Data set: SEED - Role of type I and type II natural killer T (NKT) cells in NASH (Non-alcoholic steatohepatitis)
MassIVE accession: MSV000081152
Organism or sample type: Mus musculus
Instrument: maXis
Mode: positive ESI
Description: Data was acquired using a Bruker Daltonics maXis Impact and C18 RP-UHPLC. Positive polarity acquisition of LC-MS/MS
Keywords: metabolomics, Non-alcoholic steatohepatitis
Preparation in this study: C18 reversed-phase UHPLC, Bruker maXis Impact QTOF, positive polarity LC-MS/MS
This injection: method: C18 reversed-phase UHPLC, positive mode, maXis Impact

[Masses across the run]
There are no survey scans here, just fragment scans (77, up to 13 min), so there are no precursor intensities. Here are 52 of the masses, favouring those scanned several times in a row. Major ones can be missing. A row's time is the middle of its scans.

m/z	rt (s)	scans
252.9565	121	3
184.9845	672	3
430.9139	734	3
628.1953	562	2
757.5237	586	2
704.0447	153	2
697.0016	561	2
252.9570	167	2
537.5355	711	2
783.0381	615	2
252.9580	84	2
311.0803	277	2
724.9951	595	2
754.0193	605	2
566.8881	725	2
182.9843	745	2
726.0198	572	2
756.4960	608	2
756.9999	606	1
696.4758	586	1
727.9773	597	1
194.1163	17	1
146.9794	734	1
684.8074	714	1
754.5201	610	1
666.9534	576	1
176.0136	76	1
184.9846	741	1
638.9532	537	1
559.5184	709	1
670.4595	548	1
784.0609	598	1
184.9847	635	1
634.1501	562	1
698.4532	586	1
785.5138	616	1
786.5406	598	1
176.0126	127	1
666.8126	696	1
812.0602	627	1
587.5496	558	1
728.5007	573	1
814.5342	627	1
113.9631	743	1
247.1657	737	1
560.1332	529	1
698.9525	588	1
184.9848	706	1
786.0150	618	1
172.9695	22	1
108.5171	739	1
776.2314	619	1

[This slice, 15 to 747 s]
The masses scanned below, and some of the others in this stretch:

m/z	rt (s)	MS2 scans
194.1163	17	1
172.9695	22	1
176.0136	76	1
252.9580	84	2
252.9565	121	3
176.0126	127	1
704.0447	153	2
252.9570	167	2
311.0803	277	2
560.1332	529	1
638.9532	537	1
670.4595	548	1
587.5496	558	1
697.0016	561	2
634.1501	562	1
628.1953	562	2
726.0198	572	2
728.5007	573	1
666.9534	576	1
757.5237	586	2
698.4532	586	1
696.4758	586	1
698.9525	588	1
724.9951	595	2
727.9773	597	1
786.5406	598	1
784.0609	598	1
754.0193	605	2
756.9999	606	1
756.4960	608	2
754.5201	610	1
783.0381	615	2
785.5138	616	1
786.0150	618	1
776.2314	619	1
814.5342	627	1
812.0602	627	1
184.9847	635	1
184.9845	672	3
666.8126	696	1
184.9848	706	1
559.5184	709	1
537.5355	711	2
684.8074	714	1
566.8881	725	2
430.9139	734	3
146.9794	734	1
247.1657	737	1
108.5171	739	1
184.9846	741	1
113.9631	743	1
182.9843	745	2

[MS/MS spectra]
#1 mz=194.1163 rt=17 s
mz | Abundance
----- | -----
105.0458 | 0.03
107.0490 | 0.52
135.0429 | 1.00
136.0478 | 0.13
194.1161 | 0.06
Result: Mass differences fit C3H9N to 135.0429. Best ion formula, uncertain: C11H16NO2+. This scan alone may not settle the call.

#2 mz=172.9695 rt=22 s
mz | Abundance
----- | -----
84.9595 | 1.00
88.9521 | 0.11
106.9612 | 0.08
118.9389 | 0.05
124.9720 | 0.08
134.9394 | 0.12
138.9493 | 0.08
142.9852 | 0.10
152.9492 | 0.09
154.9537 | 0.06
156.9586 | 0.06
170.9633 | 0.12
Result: Likely inorganic or metal-containing ion. Confidence 0.80.

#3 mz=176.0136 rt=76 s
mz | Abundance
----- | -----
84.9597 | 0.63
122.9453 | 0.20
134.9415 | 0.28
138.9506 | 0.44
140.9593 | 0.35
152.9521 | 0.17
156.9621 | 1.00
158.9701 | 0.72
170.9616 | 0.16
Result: Likely inorganic or metal-containing ion. Confidence 0.80.

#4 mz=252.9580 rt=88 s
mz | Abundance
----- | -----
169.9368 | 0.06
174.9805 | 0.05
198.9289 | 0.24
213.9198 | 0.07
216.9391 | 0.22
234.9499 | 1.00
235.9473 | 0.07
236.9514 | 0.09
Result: Likely inorganic or metal-containing ion. Confidence 0.80.

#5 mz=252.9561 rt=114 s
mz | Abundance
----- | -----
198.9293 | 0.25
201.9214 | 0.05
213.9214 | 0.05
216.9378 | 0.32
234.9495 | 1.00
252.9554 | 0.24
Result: Likely inorganic or metal-containing ion. Confidence 0.80.

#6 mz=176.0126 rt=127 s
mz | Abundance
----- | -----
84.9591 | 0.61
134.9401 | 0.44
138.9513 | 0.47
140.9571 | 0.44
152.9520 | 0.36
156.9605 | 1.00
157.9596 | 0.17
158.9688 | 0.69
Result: Likely inorganic or metal-containing ion. Confidence 0.80.

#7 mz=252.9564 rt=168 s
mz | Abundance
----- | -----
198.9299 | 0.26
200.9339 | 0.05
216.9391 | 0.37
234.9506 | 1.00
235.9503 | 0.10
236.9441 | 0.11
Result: Likely inorganic or metal-containing ion. Confidence 0.80.

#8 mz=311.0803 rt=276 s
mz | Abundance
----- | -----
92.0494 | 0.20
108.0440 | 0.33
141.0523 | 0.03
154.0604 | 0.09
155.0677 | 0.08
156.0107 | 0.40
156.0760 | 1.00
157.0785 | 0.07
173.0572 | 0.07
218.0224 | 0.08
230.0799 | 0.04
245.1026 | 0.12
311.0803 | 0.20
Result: [M+H]+ of C12H14N4O4S, probably Sulfadimethoxine, COc1cc(NS(=O)(=O)c2ccc(N)cc2)nc(OC)n1. Confidence 0.79.
Possible structures for C12H14N4O4S [M+H]+ (probability):
- Sulfadimethoxine, COc1cc(NS(=O)(=O)c2ccc(N)cc2)nc(OC)n1 (0.79)
- sulphamoprine, COc1cc(OC)nc(NS(=O)(=O)c2ccc(N)cc2)n1 (0.09)
- Sulfadoxine, COc1ncnc(NS(=O)(=O)c2ccc(N)cc2)c1OC (0.05)
- none of these (0.07)

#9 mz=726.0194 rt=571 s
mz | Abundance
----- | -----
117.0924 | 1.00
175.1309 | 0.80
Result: Best ion formula, uncertain: C26H30Br2N7O4S2+. This scan alone may not settle the call.

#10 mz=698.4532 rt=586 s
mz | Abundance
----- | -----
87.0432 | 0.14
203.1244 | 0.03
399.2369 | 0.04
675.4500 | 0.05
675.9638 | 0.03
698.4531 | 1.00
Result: Likely siloxane background ion. This scan alone may not settle the call. Confidence 0.93.

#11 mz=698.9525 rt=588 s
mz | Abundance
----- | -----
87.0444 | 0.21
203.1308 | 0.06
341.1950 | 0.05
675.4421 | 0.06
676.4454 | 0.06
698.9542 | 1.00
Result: Likely siloxane background ion. This scan alone may not settle the call. Confidence 0.93.

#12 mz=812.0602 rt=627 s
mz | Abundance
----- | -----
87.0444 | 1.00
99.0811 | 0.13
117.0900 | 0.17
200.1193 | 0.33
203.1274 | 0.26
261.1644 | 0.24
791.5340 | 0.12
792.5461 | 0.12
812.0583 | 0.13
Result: Formula: undetermined. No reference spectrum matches.

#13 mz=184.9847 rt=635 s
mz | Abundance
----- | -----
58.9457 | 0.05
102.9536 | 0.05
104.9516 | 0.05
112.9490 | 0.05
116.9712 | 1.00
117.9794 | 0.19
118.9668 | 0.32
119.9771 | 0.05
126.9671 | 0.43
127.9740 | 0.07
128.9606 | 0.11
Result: Likely inorganic or metal-containing ion. Confidence 0.80.

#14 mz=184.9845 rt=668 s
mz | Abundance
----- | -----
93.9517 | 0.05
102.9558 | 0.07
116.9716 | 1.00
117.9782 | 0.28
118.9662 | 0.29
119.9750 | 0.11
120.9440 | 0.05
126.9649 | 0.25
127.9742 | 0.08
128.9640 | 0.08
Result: Likely inorganic or metal-containing ion. Confidence 0.80.

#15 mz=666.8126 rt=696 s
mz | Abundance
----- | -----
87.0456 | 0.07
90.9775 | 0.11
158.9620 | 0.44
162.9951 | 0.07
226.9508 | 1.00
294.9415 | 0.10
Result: Likely inorganic or metal-containing ion. Confidence 0.80.

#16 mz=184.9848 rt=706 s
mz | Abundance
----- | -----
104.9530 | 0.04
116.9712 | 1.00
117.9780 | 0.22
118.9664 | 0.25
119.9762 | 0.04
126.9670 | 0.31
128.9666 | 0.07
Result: Likely inorganic or metal-containing ion. Confidence 0.80.

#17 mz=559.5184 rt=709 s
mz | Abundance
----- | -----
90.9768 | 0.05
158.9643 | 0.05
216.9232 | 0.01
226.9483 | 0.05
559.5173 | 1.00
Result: Ion formula C34H68N2NaO2+; adduct and structure open. Another ion of the same compound would help confirm this.

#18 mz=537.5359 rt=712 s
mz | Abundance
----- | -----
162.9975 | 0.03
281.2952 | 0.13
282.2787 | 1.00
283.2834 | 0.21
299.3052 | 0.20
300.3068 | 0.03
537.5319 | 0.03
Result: Tentatively N-[2-(hexadecanoylamino)ethyl]hexadecanamide, CCCCCCCCCCCCCCCC(=O)NCCNC(=O)CCCCCCCCCCCCCCC or a related isomer (C34H68N2O2, [M+H]+). Confidence 0.60. Class: Fatty Acyls. This scan alone may not settle the call.

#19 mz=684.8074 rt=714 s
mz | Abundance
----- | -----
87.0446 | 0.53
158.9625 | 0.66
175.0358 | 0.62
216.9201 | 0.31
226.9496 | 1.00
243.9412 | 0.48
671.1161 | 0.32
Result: Likely inorganic or metal-containing ion. Confidence 0.80.

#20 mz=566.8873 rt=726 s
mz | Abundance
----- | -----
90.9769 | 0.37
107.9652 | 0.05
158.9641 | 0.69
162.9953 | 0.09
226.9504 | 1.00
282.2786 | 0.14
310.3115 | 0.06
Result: Likely salt cluster ion. Confidence 0.80.

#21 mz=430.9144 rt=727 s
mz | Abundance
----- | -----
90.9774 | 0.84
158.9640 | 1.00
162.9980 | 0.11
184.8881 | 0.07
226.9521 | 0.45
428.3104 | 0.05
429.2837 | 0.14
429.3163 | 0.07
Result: Likely salt cluster ion. Confidence 0.84.

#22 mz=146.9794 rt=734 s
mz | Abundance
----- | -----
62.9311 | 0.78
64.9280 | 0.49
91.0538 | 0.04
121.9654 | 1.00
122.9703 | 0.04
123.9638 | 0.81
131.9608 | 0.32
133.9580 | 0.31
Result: Likely inorganic or metal-containing ion. Confidence 0.80.

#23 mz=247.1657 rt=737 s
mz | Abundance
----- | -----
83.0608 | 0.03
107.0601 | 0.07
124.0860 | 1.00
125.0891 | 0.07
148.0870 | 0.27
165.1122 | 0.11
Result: Best ion formula, uncertain: C12H19N6+. Confidence 0.74.

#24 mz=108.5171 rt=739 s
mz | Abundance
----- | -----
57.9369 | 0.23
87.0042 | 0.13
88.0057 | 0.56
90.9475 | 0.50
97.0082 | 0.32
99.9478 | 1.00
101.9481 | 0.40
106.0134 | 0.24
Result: Likely inorganic or metal-containing ion. This scan alone may not settle the call. Confidence 0.71.

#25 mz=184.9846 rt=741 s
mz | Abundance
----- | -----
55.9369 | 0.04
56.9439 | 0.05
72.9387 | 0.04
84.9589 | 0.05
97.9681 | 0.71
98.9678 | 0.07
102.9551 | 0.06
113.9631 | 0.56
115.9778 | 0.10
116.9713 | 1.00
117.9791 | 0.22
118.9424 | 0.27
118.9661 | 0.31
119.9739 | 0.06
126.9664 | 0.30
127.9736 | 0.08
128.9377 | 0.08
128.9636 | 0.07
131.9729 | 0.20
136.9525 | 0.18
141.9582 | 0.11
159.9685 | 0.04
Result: Likely inorganic or metal-containing ion. This scan alone may not settle the call. Confidence 0.71.

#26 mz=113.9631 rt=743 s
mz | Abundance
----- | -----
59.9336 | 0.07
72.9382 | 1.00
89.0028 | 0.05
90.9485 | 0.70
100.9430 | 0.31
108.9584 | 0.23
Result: Likely inorganic or metal-containing ion. Confidence 0.80.

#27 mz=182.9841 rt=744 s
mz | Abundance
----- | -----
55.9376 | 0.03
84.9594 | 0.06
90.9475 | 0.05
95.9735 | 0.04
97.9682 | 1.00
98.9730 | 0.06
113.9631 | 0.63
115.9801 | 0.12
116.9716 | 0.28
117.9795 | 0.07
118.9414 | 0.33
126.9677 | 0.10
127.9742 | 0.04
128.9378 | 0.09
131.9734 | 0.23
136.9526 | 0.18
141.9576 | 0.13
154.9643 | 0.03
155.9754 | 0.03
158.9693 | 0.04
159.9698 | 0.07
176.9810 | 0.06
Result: Likely inorganic or metal-containing ion. Confidence 0.80.

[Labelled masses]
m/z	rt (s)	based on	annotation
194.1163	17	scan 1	tentatively C11H16NO2+
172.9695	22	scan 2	probably an inorganic or metal-containing ion
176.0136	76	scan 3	probably an inorganic or metal-containing ion
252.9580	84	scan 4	probably an inorganic or metal-containing ion
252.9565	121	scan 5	probably an inorganic or metal-containing ion
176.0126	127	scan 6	probably an inorganic or metal-containing ion
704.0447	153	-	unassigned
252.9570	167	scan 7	probably an inorganic or metal-containing ion
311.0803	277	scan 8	likely Sulfadimethoxine, C12H14N4O4S [M+H]+, often an added standard
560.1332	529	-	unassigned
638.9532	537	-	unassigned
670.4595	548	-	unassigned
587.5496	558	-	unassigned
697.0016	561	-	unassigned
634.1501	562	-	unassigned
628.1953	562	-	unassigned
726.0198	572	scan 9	tentatively C26H30Br2N7O4S2+
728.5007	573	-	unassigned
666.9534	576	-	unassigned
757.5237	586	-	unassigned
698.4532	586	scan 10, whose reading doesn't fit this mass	unassigned
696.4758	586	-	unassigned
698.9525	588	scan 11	probably a siloxane background ion
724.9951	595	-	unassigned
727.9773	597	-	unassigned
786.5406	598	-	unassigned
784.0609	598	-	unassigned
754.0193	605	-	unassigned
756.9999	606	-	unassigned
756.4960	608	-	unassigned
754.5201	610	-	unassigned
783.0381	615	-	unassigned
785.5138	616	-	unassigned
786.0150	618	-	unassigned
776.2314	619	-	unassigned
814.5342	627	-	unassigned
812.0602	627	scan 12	unassigned
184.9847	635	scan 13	probably an inorganic or metal-containing ion
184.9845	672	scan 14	probably an inorganic or metal-containing ion
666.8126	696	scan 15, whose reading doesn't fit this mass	unassigned
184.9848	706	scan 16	probably an inorganic or metal-containing ion
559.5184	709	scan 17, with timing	probably [M+Na]+ of the molecule that gives 537.5355 (tentatively N-[2-(hexadecanoylamino)ethyl]hexadecanamide or an isomer), usually a lab contaminant
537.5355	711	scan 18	tentatively N-[2-(hexadecanoylamino)ethyl]hexadecanamide or an isomer, C34H68N2O2 [M+H]+, usually a lab contaminant
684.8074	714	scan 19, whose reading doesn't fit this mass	unassigned
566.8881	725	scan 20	probably a salt cluster ion
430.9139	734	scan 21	probably a salt cluster ion
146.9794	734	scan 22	probably an inorganic or metal-containing ion
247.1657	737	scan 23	tentatively C12H19N6+
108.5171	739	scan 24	probably an inorganic or metal-containing ion
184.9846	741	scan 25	probably an inorganic or metal-containing ion
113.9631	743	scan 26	probably an inorganic or metal-containing ion
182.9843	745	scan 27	probably an inorganic or metal-containing ion

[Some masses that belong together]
- At 711 s, 2 masses probably come from one molecule, tentatively N-[2-(hexadecanoylamino)ethyl]hexadecanamide or an isomer (C34H68N2O2), usually a lab contaminant: 537.5355 [M+H]+ and 559.5184 [M+Na]+.